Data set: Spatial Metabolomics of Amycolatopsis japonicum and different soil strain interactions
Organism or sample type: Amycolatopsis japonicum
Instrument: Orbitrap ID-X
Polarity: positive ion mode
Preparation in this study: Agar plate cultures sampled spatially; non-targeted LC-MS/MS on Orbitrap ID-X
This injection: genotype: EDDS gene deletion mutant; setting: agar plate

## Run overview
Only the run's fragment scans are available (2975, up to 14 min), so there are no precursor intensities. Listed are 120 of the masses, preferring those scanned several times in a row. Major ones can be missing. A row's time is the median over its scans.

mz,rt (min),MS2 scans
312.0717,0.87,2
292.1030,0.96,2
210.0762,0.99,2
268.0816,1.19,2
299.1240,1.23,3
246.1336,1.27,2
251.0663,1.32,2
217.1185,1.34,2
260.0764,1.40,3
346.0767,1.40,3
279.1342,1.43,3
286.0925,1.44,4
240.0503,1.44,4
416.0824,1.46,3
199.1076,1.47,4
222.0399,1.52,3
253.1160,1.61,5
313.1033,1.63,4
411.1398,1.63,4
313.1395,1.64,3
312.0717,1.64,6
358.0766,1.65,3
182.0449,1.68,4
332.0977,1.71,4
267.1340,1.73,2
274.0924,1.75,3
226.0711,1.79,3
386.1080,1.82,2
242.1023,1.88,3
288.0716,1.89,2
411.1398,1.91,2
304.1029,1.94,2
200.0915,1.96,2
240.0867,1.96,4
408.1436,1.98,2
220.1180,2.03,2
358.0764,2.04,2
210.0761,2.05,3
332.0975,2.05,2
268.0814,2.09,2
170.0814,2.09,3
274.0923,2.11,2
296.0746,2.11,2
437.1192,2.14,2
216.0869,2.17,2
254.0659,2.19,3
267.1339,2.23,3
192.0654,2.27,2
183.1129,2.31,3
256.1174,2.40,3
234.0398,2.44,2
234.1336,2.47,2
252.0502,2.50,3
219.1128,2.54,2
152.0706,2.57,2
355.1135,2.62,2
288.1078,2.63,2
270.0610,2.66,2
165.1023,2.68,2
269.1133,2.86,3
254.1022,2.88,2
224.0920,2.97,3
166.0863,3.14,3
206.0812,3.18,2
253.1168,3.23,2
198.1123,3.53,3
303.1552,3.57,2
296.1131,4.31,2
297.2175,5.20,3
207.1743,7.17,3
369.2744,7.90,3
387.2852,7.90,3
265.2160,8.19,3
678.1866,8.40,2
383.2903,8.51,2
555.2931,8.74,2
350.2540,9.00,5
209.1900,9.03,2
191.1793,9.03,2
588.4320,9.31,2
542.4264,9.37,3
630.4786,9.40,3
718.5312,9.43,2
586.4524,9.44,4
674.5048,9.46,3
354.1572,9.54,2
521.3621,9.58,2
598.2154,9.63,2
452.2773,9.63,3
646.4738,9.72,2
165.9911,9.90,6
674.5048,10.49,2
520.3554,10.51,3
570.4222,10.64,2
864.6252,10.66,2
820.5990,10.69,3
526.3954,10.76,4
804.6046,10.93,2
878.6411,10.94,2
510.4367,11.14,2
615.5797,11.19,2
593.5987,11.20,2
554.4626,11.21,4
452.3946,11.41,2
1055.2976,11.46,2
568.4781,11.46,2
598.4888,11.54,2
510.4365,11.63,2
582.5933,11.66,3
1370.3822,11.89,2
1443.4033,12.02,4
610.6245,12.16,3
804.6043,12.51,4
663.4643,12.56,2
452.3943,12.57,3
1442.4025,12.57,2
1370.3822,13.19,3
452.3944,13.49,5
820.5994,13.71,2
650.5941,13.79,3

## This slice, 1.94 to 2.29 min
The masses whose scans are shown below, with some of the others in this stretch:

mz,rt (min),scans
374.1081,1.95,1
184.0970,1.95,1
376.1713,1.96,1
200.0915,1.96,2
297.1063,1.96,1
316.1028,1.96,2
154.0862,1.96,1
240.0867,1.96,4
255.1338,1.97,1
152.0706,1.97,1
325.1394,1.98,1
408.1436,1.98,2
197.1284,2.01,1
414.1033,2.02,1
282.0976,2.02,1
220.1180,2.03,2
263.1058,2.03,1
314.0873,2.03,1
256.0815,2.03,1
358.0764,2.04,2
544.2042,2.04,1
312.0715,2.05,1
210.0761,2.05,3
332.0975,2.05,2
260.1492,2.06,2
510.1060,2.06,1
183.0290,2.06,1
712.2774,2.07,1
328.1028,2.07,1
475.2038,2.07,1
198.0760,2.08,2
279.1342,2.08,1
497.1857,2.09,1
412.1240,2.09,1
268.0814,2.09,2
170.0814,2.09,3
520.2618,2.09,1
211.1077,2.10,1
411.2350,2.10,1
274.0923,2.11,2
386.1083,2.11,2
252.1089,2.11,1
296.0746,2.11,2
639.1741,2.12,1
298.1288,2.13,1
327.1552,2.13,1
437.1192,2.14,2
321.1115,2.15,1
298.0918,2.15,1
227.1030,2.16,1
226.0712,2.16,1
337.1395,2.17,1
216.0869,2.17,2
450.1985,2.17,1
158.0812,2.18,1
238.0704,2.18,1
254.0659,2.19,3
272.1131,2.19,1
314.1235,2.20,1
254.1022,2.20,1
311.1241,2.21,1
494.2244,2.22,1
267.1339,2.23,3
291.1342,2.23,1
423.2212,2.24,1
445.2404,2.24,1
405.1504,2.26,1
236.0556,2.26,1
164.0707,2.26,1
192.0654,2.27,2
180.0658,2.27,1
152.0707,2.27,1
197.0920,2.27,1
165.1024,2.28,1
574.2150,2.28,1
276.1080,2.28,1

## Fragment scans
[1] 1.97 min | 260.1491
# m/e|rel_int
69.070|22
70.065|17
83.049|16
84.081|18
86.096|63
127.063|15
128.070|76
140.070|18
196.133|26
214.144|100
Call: Likely formula C12H21NO5 ([M+H]+, ion C12H22NO5+).
Ranked candidates for C12H21NO5 [M+H]+:
  CC(=O)C(CCC(=O)O)NC(CC(C)C)C(=O)O (in silico) (10%)
  none of these (90%)
Peak formulas, by exact mass:
  214.144 C11H20NO3+ loss of CH2O2
  196.133 C11H18NO2+ loss of CH2O2 + H2O
  140.070 C7H10NO2+
  128.070 C6H10NO2+
  86.096 C5H12N+
  84.081 C5H10N+
  83.049 C5H7O+
  70.065 C4H8N+
  69.070 C5H9+

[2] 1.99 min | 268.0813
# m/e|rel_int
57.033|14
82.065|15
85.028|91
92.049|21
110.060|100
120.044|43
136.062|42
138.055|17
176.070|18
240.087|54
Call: Composition C12H14NO6+; not identified further.
Peak formulas, by exact mass:
  240.087 C11H14NO5+ loss of CO
  176.070 C10H10NO2+ loss of C2H4O4
  138.055 C7H8NO2+
  120.044 C7H6NO+
  110.060 C6H8NO+
  92.049 C6H6N+
  85.028 C4H5O2+
  82.065 C5H8N+
  57.033 C3H5O+

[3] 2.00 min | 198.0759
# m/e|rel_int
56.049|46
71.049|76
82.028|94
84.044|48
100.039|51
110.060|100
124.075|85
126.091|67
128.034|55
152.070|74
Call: Composition C9H12NO4+; not identified further.
Peak formulas, by exact mass:
  152.070 C8H10NO2+ loss of CH2O2
  128.034 C5H6NO3+ loss of C4H6O
  126.091 C7H12NO+ loss of C2O3
  124.075 C7H10NO+ loss of C2H2O3
  110.060 C6H8NO+ loss of C3H4O3
  100.039 C4H6NO2+ loss of C5H6O2
  84.044 C4H6NO+
  82.028 C4H4NO+
  71.049 C4H7O+
  56.049 C3H6N+

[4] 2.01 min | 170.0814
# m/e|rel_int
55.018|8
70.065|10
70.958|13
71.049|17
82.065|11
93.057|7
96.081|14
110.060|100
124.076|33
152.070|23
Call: Composition C8H12NO3+; not identified further.
Peak formulas, by exact mass:
  152.070 C8H10NO2+ loss of H2O
  124.076 C7H10NO+ loss of CH2O2
  110.060 C6H8NO+ loss of C2H4O2
  96.081 C6H10N+ loss of C2H2O3
  82.065 C5H8N+ loss of C3H4O3
  71.049 C4H7O+ loss of C4H5NO2
  70.065 C4H8N+
  55.018 C3H3O+

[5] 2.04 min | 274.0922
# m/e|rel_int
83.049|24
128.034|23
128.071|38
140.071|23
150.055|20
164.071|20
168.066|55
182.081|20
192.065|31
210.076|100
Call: Likely formula C11H15NO7 ([M+H]+, ion C11H16NO7+).
Peak formulas, by exact mass:
  210.076 C10H12NO4+ loss of CH2O2 + H2O
  192.065 C10H10NO3+
  182.081 C9H12NO3+ loss of C2H4O4
  168.066 C8H10NO3+
  164.071 C9H10NO2+
  150.055 C8H8NO2+
  140.071 C7H10NO2+
  128.071 C6H10NO2+
  128.034 C5H6NO3+
  83.049 C5H7O+

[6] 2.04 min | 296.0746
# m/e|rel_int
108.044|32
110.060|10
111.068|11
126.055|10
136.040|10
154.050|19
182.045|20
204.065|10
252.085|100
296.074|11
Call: Elutes with scan 5, and together they fit one molecule, C11H15NO7, as [M+H]+ there and [M+Na]+ here. So this ion is probably C11H15NNaO7+.
Peak formulas, by exact mass:
  296.074 C11H15NNaO7+ (precursor)
  252.085 C10H15NNaO5+ loss of CO2
  204.065 C11H10NO3+
  182.045 C8H8NO4+
  154.050 C7H8NO3+
  126.055 C6H8NO2+
  110.060 C6H8NO+
  108.044 C6H6NO+

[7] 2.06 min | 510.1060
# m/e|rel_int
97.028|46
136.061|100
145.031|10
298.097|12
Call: Likely formula C16H24N5O10PS ([M+H]+, ion C16H25N5O10PS+).
Ranked candidates for C16H24N5O10PS [M+H]+:
  CSCC1OC(n2cnc3c(=N)n(C4OC(COP(=O)(O)O)C(O)C4O)cnc32)C(O)C1O (in silico) (11%)
  none of these (89%)
Peak formulas, by exact mass:
  298.097 C11H16N5O3S+
  145.031 C6H9O2S+
  136.061 C5H6N5+
  97.028 C5H5O2+

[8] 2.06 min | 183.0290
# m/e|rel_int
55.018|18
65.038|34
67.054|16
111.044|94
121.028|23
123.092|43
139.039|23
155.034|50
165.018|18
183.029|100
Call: Likely formula C8H6O5 ([M+H]+, ion C8H7O5+).
Peak formulas, by exact mass:
  183.029 C8H7O5+ (precursor)
  165.018 C8H5O4+ loss of H2O
  155.034 C7H7O4+ loss of CO
  139.039 C7H7O3+ loss of CO2
  121.028 C7H5O2+ loss of CH2O3
  111.044 C6H7O2+ loss of C2O3
  67.054 C5H7+
  65.038 C5H5+
  55.018 C3H3O+

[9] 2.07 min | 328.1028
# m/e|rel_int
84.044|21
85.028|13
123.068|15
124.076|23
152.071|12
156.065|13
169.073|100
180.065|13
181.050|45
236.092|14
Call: Likely O=C(O)CCC(NC(Cc1ccc(O)c(O)c1)C(=O)O)C(=O)O (C14H17NO8, [M+H]+). Class: Carboxylic acids and derivatives.
Ranked candidates for C14H17NO8 [M+H]+:
  O=C(O)CCC(NC(Cc1ccc(O)c(O)c1)C(=O)O)C(=O)O (76%)
  none of these (24%)
Peak formulas, by exact mass:
  236.092 C12H14NO4+ loss of C2H4O4
  181.050 C9H9O4+ (*C(Cc1ccc(O)c(O)c1)C(=O)O)
  180.065 C9H10NO3+
  169.073 C8H11NO3+•
  156.065 C7H10NO3+
  152.071 C8H10NO2+
  124.076 C7H10NO+
  123.068 C7H9NO+•
  85.028 C4H5O2+
  84.044 C4H6NO+

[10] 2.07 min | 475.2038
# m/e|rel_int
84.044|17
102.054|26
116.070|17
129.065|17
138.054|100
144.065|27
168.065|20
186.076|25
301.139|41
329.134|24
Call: Composition C19H31N4O10+; not identified further. Class: Carboxylic acids and derivatives.
Ranked candidates:
  (NAM)-Aq, CC(=O)NC1C(O)OC(CO)C(O)C1OC(C)C(=O)NC(C)C(=O)NC(CCC(=O)O)C(N)=O as [M+H-H2O]+ (23%)
  CC(=O)NC1C2OCC(O2)C(O)C1OC(C)C(=O)NC(C)C(=O)NC(CCC(=O)O)C(N)=O as [M+H]+ (in silico) (8%)
  CC(=O)NC(C=O)C(OC(C)C(=O)NC(C)C(=O)NC(CCC(=O)O)C(N)=O)C(O)C(O)CO as [M+H-H2O]+ (3%)
  none of these (66%)
Peak formulas, by exact mass:
  329.134 C14H21N2O7+
  301.139 C13H21N2O6+
  186.076 C8H12NO4+
  168.065 C8H10NO3+
  144.065 C6H10NO3+
  138.054 C7H8NO2+
  129.065 C5H9N2O2+
  116.070 C5H10NO2+
  102.054 C4H8NO2+
  84.044 C4H6NO+

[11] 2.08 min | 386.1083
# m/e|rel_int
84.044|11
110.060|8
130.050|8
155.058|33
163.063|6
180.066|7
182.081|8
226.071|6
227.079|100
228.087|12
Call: Tentative composition C16H20NO10+.
Peak formulas, by exact mass:
  228.087 C10H14NO5+
  227.079 C10H13NO5+•
  226.071 C10H12NO5+
  182.081 C9H12NO3+
  180.066 C9H10NO3+
  155.058 C7H9NO3+•
  130.050 C5H8NO3+
  110.060 C6H8NO+
  84.044 C4H6NO+

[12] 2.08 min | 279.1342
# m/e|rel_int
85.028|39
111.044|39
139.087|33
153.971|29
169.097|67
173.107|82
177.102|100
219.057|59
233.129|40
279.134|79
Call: Tentative composition C14H19N2O4+.
Peak formulas, by exact mass:
  279.134 C14H19N2O4+ (precursor)
  233.129 C13H17N2O2+ loss of CH2O2
  177.102 C10H13N2O+
  173.107 C11H13N2+
  169.097 C8H13N2O2+
  139.087 C7H11N2O+
  111.044 C6H7O2+
  85.028 C4H5O2+

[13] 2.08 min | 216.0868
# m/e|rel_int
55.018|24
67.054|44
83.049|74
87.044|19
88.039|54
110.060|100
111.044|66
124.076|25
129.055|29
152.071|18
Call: Likely formula C9H13NO5 ([M+H]+, ion C9H14NO5+).
Peak formulas, by exact mass:
  152.071 C8H10NO2+ loss of CH2O2 + H2O
  129.055 C6H9O3+ loss of C3H5NO2
  124.076 C7H10NO+ loss of C2H4O4
  111.044 C6H7O2+
  110.060 C6H8NO+
  88.039 C3H6NO2+
  87.044 C4H7O2+
  83.049 C5H7O+
  67.054 C5H7+
  55.018 C3H3O+

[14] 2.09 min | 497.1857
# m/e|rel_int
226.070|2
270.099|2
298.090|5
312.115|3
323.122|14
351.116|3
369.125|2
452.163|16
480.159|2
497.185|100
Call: Likely formula C19H30N4O10 ([M+Na]+, ion C19H30N4NaO10+). Class: Carboxylic acids and derivatives. This ion alone may not settle the call.
Peak formulas, by exact mass:
  497.185 C19H30N4NaO10+ (precursor)
  480.159 C19H27N3NaO10+ loss of NH3
  452.163 C18H27N3NaO9+ loss of CH3NO
  351.116 C14H20N2NaO7+
  323.122 C13H20N2NaO6+
  312.115 C11H19N3NaO6+
  298.090 C11H17NNaO7+
  226.070 C10H12NO5+

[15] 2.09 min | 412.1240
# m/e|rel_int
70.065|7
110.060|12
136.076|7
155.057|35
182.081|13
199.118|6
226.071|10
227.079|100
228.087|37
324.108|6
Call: Likely formula C18H21NO10 ([M+H]+, ion C18H22NO10+).
Peak formulas, by exact mass:
  324.108 C15H18NO7+ loss of C3H4O3
  228.087 C10H14NO5+
  227.079 C10H13NO5+•
  226.071 C10H12NO5+
  182.081 C9H12NO3+
  155.057 C7H9NO3+•
  136.076 C8H10NO+
  110.060 C6H8NO+
  70.065 C4H8N+

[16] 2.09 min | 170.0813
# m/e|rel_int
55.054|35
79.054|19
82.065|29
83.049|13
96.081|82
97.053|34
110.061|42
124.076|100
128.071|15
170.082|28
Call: Composition C8H12NO3+; not identified further.
Peak formulas, by exact mass:
  170.082 C8H12NO3+ (precursor)
  128.071 C6H10NO2+ loss of C2H2O
  124.076 C7H10NO+ loss of CH2O2
  110.061 C6H8NO+ loss of C2H4O2
  96.081 C6H10N+ loss of C2H2O3
  83.049 C5H7O+ loss of C3H5NO2
  82.065 C5H8N+ loss of C3H4O3
  79.054 C6H7+ loss of C2H5NO3
  55.054 C4H7+

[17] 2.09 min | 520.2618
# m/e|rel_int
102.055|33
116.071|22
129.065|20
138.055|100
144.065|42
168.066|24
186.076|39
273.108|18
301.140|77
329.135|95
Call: Tentative composition C21H38N5O10+.
Peak formulas, by exact mass:
  329.135 C14H21N2O7+
  301.140 C13H21N2O6+
  273.108 C11H17N2O6+
  168.066 C8H10NO3+
  144.065 C6H10NO3+
  138.055 C7H8NO2+
  129.065 C5H9N2O2+
  116.071 C5H10NO2+
  102.055 C4H8NO2+

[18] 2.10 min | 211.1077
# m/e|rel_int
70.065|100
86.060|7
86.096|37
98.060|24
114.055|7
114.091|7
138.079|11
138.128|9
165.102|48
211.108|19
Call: Likely formula C10H14N2O3 ([M+H]+, ion C10H15N2O3+).
Ranked candidates for C10H14N2O3 [M+H]+:
  Cyclic-Pro-hyp, O=C1C2CC(O)CN2C(=O)C2CCCN12 (18%)
  none of these (82%)
Peak formulas, by exact mass:
  211.108 C10H15N2O3+ (precursor)
  165.102 C9H13N2O+ loss of CH2O2
  138.079 C7H10N2O+•
  114.091 C6H12NO+ loss of C4H3NO2
  114.055 C5H8NO2+ loss of C5H7NO
  98.060 C5H8NO+
  86.096 C5H12N+
  86.060 C4H8NO+
  70.065 C4H8N+

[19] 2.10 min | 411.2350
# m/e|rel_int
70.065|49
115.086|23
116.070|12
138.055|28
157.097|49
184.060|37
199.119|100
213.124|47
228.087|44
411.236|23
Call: Likely formula C18H30N6O5 ([M+H]+, ion C18H31N6O5+).
Ranked candidates for C18H30N6O5 [M+H]+:
  CC(=O)NC(CCCNC(=N)N)C(=O)N1CCCC1C(=O)N1CCCC1C(=O)O (in silico) (16%)
  none of these (84%)
Peak formulas, by exact mass:
  411.236 C18H31N6O5+ (precursor)
  228.087 C10H14NO5+
  213.124 C10H17N2O3+
  199.119 C8H15N4O2+
  184.060 C8H10NO4+
  157.097 C7H13N2O2+
  138.055 C7H8NO2+
  116.070 C5H10NO2+
  115.086 C5H11N2O+
  70.065 C4H8N+

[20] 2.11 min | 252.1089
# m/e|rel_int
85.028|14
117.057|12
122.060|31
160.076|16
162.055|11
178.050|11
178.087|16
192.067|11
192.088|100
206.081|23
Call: Likely formula C10H13N5O3 ([M+H]+, ion C10H14N5O3+). This scan alone may not settle the call.
Ranked candidates for C10H13N5O3 [M+H]+:
  COC(=O)C(C)Nc1nc2c(cnn2C)c(=O)[nH]1 (in silico) (11%)
  none of these (89%)
Peak formulas, by exact mass:
  192.088 C8H10N5O+ loss of C2H4O2
  122.060 C7H8NO+
  117.057 C8H7N+•
  85.028 C4H5O2+

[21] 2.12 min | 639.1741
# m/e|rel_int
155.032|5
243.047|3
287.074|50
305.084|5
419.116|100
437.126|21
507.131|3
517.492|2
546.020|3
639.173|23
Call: Likely formula C23H36O19 ([M+Na]+, ion C23H36NaO19+).
Peak formulas, by exact mass:
  639.173 C23H36NaO19+ (precursor)
  437.126 C15H26NaO13+
  419.116 C15H24NaO12+
  305.084 C10H18NaO9+
  287.074 C10H16NaO8+
  155.032 C5H8NaO4+

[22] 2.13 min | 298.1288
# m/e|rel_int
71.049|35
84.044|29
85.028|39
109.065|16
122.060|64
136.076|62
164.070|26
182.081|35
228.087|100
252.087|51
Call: Likely formula C14H19NO6 ([M+H]+, ion C14H20NO6+).
Peak formulas, by exact mass:
  252.087 C12H14NO5+ loss of C2H6O
  228.087 C10H14NO5+ loss of C4H6O
  182.081 C9H12NO3+
  164.070 C9H10NO2+
  136.076 C8H10NO+
  122.060 C7H8NO+
  109.065 C7H9O+
  85.028 C4H5O2+
  84.044 C4H6NO+
  71.049 C4H7O+

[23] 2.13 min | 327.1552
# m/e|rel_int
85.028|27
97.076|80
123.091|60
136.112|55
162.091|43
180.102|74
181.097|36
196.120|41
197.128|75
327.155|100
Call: Tentative composition C15H23N2O6+. This scan alone may not settle the call.
Ranked candidates for C15H22N2O6 [M+H]+:
  Nipradilol, CC(C)NCC(O)COc1cccc2c1OCC(O[N+](=O)[O-])C2 (29%)
  none of these (71%)
Peak formulas, by exact mass:
  327.155 C15H23N2O6+ (precursor)
  197.128 C10H17N2O2+
  196.120 C10H16N2O2+•
  181.097 C9H13N2O2+
  180.102 C10H14NO2+
  162.091 C10H12NO+
  136.112 C9H14N+
  123.091 C7H11N2+
  97.076 C5H9N2+
  85.028 C4H5O2+

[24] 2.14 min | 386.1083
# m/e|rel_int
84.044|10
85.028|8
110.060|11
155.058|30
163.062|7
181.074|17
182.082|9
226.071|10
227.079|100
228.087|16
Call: Tentative composition C16H20NO10+.
Peak formulas, by exact mass:
  228.087 C10H14NO5+
  227.079 C10H13NO5+•
  226.071 C10H12NO5+
  182.082 C9H12NO3+
  181.074 C9H11NO3+•
  155.058 C7H9NO3+•
  110.060 C6H8NO+
  85.028 C4H5O2+
  84.044 C4H6NO+

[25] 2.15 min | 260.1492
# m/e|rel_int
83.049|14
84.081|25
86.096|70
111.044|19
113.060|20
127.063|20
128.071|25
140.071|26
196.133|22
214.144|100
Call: Likely formula C12H21NO5 ([M+H]+, ion C12H22NO5+).
Ranked candidates for C12H21NO5 [M+H]+:
  CC(=O)C(CCC(=O)O)NC(CC(C)C)C(=O)O (in silico) (10%)
  none of these (90%)
Peak formulas, by exact mass:
  214.144 C11H20NO3+ loss of CH2O2
  196.133 C11H18NO2+ loss of CH2O2 + H2O
  140.071 C7H10NO2+
  128.071 C6H10NO2+
  113.060 C6H9O2+
  111.044 C6H7O2+
  86.096 C5H12N+
  84.081 C5H10N+
  83.049 C5H7O+

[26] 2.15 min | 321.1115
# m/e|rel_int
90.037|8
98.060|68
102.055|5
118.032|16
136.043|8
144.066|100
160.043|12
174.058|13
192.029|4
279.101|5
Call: Likely formula C12H20N2O6S ([M+H]+, ion C12H21N2O6S+).
Ranked candidates for C12H20N2O6S [M+H]+:
  CC(=O)NC(CCSCCC(NC(C)=O)C(=O)O)C(=O)O (in silico) (22%)
  none of these (78%)
Peak formulas, by exact mass:
  279.101 C10H19N2O5S+ loss of C2H2O
  192.029 C9H6NO4+
  174.058 C7H12NO2S+
  160.043 C6H10NO2S+
  144.066 C6H10NO3+
  136.043 C4H10NO2S+
  118.032 C4H8NOS+
  102.055 C4H8NO2+
  98.060 C5H8NO+
  90.037 C3H8NS+

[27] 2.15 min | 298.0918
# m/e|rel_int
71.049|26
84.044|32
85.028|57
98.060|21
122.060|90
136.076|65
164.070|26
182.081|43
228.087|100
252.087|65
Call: Likely formula C13H15NO7 ([M+H]+, ion C13H16NO7+).
Peak formulas, by exact mass:
  252.087 C12H14NO5+ loss of CH2O2
  228.087 C10H14NO5+ loss of C3H2O2
  182.081 C9H12NO3+
  164.070 C9H10NO2+
  136.076 C8H10NO+
  122.060 C7H8NO+
  98.060 C5H8NO+
  85.028 C4H5O2+
  84.044 C4H6NO+
  71.049 C4H7O+

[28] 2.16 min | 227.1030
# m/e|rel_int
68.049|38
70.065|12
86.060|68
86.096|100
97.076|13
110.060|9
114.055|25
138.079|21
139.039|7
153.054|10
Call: Likely formula C10H14N2O4 ([M+H]+, ion C10H15N2O4+).
Peak formulas, by exact mass:
  153.054 C8H9O3+ loss of C2H6N2O
  139.039 C7H7O3+ loss of C3H8N2O
  138.079 C7H10N2O+•
  114.055 C5H8NO2+
  110.060 C6H8NO+
  97.076 C5H9N2+
  86.096 C5H12N+
  86.060 C4H8NO+
  70.065 C4H8N+
  68.049 C4H6N+

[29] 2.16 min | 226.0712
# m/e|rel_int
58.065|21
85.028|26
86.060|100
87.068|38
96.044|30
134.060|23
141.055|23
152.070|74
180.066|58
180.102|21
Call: Likely formula C10H11NO5 ([M+H]+, ion C10H12NO5+).
Peak formulas, by exact mass:
  180.066 C9H10NO3+ loss of CH2O2
  152.070 C8H10NO2+ loss of C2H2O3
  141.055 C7H9O3+ loss of C3H3NO2
  134.060 C8H8NO+ loss of C2H4O4
  96.044 C5H6NO+
  86.060 C4H8NO+
  85.028 C4H5O2+
  58.065 C3H8N+

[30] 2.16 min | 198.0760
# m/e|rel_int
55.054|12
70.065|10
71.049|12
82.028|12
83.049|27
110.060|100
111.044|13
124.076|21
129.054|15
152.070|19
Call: Composition C9H12NO4+; not identified further.
Peak formulas, by exact mass:
  152.070 C8H10NO2+ loss of CH2O2
  129.054 C6H9O3+ loss of C3H3NO
  124.076 C7H10NO+ loss of C2H2O3
  111.044 C6H7O2+ loss of C3H5NO2
  110.060 C6H8NO+ loss of C3H4O3
  83.049 C5H7O+
  82.028 C4H4NO+
  71.049 C4H7O+
  70.065 C4H8N+
  55.054 C4H7+

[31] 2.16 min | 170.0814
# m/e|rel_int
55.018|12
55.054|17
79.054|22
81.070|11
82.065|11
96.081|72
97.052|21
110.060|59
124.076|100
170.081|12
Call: Composition C8H12NO3+; not identified further.
Peak formulas, by exact mass:
  170.081 C8H12NO3+ (precursor)
  124.076 C7H10NO+ loss of CH2O2
  110.060 C6H8NO+ loss of C2H4O2
  96.081 C6H10N+ loss of C2H2O3
  82.065 C5H8N+ loss of C3H4O3
  81.070 C6H9+ loss of C2H3NO3
  79.054 C6H7+ loss of C2H5NO3
  55.054 C4H7+
  55.018 C3H3O+

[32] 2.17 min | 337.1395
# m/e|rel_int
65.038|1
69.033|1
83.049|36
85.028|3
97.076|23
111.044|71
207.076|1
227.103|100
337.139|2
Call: Tentative composition C16H21N2O6+.
Peak formulas, by exact mass:
  337.139 C16H21N2O6+ (precursor)
  227.103 C10H15N2O4+
  111.044 C6H7O2+
  97.076 C5H9N2+
  83.049 C5H7O+

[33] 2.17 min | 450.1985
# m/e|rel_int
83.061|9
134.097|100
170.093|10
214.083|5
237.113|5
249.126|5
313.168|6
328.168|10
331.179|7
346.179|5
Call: Tentative composition C20H28N5O7+. This ion alone may not settle the call.
Peak formulas, by exact mass:
  134.097 C9H12N+
  83.061 C4H7N2+

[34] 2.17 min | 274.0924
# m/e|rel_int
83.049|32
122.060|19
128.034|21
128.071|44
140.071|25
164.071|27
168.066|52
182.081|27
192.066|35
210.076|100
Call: Likely formula C11H15NO7 ([M+H]+, ion C11H16NO7+).
Peak formulas, by exact mass:
  210.076 C10H12NO4+ loss of CH2O2 + H2O
  192.066 C10H10NO3+
  182.081 C9H12NO3+ loss of C2H4O4
  168.066 C8H10NO3+
  164.071 C9H10NO2+
  140.071 C7H10NO2+
  128.071 C6H10NO2+
  128.034 C5H6NO3+
  122.060 C7H8NO+
  83.049 C5H7O+

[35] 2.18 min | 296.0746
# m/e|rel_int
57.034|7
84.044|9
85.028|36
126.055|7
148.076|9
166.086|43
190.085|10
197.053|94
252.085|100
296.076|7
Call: Elutes with scan 5, and together they fit one molecule, C11H15NO7, as [M+H]+ there and [M+Na]+ here. So this ion is probably C11H15NNaO7+.
Peak formulas, by exact mass:
  296.076 C11H15NNaO7+ (precursor)
  252.085 C10H15NNaO5+ loss of CO2
  166.086 C9H12NO2+
  148.076 C9H10NO+
  126.055 C6H8NO2+
  85.028 C4H5O2+
  84.044 C4H6NO+
  57.034 C3H5O+

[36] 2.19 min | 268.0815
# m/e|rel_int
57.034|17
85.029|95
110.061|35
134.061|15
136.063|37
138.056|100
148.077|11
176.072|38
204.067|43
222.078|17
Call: Composition C12H14NO6+; not identified further. This ion alone may not settle the call.

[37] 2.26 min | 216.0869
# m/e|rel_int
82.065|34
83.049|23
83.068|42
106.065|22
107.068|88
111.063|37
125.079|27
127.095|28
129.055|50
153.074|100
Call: Composition C9H14NO5+; not identified further. This scan alone may not settle the call. Some main peaks are unassigned, so the spectrum may be mixed.

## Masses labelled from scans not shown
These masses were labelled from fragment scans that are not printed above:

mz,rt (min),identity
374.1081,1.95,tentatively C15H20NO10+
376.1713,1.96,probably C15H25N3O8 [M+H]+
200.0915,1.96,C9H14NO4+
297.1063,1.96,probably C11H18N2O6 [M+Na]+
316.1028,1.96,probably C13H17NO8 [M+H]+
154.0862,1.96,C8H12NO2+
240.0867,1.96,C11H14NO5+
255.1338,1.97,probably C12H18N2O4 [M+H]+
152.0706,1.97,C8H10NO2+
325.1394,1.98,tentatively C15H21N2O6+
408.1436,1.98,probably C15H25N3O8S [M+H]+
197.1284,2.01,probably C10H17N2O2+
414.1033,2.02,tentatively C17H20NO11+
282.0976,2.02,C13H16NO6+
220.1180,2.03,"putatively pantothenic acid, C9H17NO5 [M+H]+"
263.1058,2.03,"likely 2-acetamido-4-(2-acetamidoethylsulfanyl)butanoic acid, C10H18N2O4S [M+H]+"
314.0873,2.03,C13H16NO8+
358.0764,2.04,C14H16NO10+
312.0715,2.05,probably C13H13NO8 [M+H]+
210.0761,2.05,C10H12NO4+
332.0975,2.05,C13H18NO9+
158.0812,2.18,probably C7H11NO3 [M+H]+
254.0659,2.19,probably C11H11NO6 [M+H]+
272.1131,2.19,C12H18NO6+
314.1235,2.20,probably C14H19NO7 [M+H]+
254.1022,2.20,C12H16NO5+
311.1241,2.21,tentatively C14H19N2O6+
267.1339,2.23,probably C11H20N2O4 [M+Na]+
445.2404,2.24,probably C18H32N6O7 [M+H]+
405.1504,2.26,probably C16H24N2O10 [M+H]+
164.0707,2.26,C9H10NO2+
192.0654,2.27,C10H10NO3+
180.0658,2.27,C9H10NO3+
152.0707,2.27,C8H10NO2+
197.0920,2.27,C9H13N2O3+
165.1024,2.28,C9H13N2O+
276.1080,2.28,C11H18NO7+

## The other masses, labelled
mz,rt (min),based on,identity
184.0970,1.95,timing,probably [M+H-2H2O]+ of the molecule that gives 220.1180 (putatively pantothenic acid)
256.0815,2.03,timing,probably [M+H-H2O]+ of the molecule that gives 274.0923 (C11H15NO7)
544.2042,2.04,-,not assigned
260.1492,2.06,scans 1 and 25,probably C12H21NO5 [M+H]+
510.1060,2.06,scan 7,probably C16H24N5O10PS [M+H]+
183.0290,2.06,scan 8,probably C8H6O5 [M+H]+
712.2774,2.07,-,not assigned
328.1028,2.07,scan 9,"likely O=C(O)CCC(NC(Cc1ccc(O)c(O)c1)C(=O)O)C(=O)O, C14H17NO8 [M+H]+"
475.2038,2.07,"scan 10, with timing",probably [M+H]+ of the molecule that gives 497.1857 (C19H30N4O10)
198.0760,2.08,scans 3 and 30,C9H12NO4+
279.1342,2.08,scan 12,tentatively C14H19N2O4+
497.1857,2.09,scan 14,probably C19H30N4O10 [M+Na]+
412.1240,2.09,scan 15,probably C18H21NO10 [M+H]+
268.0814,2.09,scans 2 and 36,C12H14NO6+
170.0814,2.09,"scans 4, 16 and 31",C8H12NO3+
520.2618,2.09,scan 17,tentatively C21H38N5O10+
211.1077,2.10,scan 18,probably C10H14N2O3 [M+H]+
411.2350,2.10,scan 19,probably C18H30N6O5 [M+H]+
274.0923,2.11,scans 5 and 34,probably C11H15NO7 [M+H]+
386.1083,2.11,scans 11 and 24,tentatively C16H20NO10+
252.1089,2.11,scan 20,probably C10H13N5O3 [M+H]+
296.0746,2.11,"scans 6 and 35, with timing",probably [M+Na]+ of the molecule that gives 274.0923 (C11H15NO7)
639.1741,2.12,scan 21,probably C23H36O19 [M+Na]+
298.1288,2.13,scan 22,probably C14H19NO6 [M+H]+
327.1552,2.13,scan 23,tentatively C15H23N2O6+
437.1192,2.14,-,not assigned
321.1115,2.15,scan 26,probably C12H20N2O6S [M+H]+
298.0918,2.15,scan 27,probably C13H15NO7 [M+H]+
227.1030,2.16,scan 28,probably C10H14N2O4 [M+H]+
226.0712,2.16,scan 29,probably C10H11NO5 [M+H]+
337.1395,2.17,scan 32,tentatively C16H21N2O6+
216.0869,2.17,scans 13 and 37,probably C9H13NO5 [M+H]+
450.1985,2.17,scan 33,tentatively C20H28N5O7+
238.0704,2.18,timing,probably [M+H-2H2O]+ of the molecule that gives 274.0923 (C11H15NO7)
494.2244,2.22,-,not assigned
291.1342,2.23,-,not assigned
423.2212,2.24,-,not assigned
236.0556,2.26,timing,probably [M+H-H2O]+ of the molecule that gives 254.0659 (C11H11NO6)
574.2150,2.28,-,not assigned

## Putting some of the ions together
- At 2.03 min, 2 masses probably come from one molecule, putatively pantothenic acid (C9H17NO5): 220.1180 [M+H]+ and 184.0970 [M+H-2H2O]+.
- At 2.09 min, 2 masses probably come from one molecule, C19H30N4O10: 497.1857 [M+Na]+ and 475.2038 [M+H]+.
- At 2.11 min, 4 masses probably come from one molecule, C11H15NO7: 274.0923 [M+H]+, 296.0746 [M+Na]+, 256.0815 [M+H-H2O]+ and 238.0704 [M+H-2H2O]+.
- At 2.19 min, 2 masses probably come from one molecule, C11H11NO6: 254.0659 [M+H]+ and 236.0556 [M+H-H2O]+.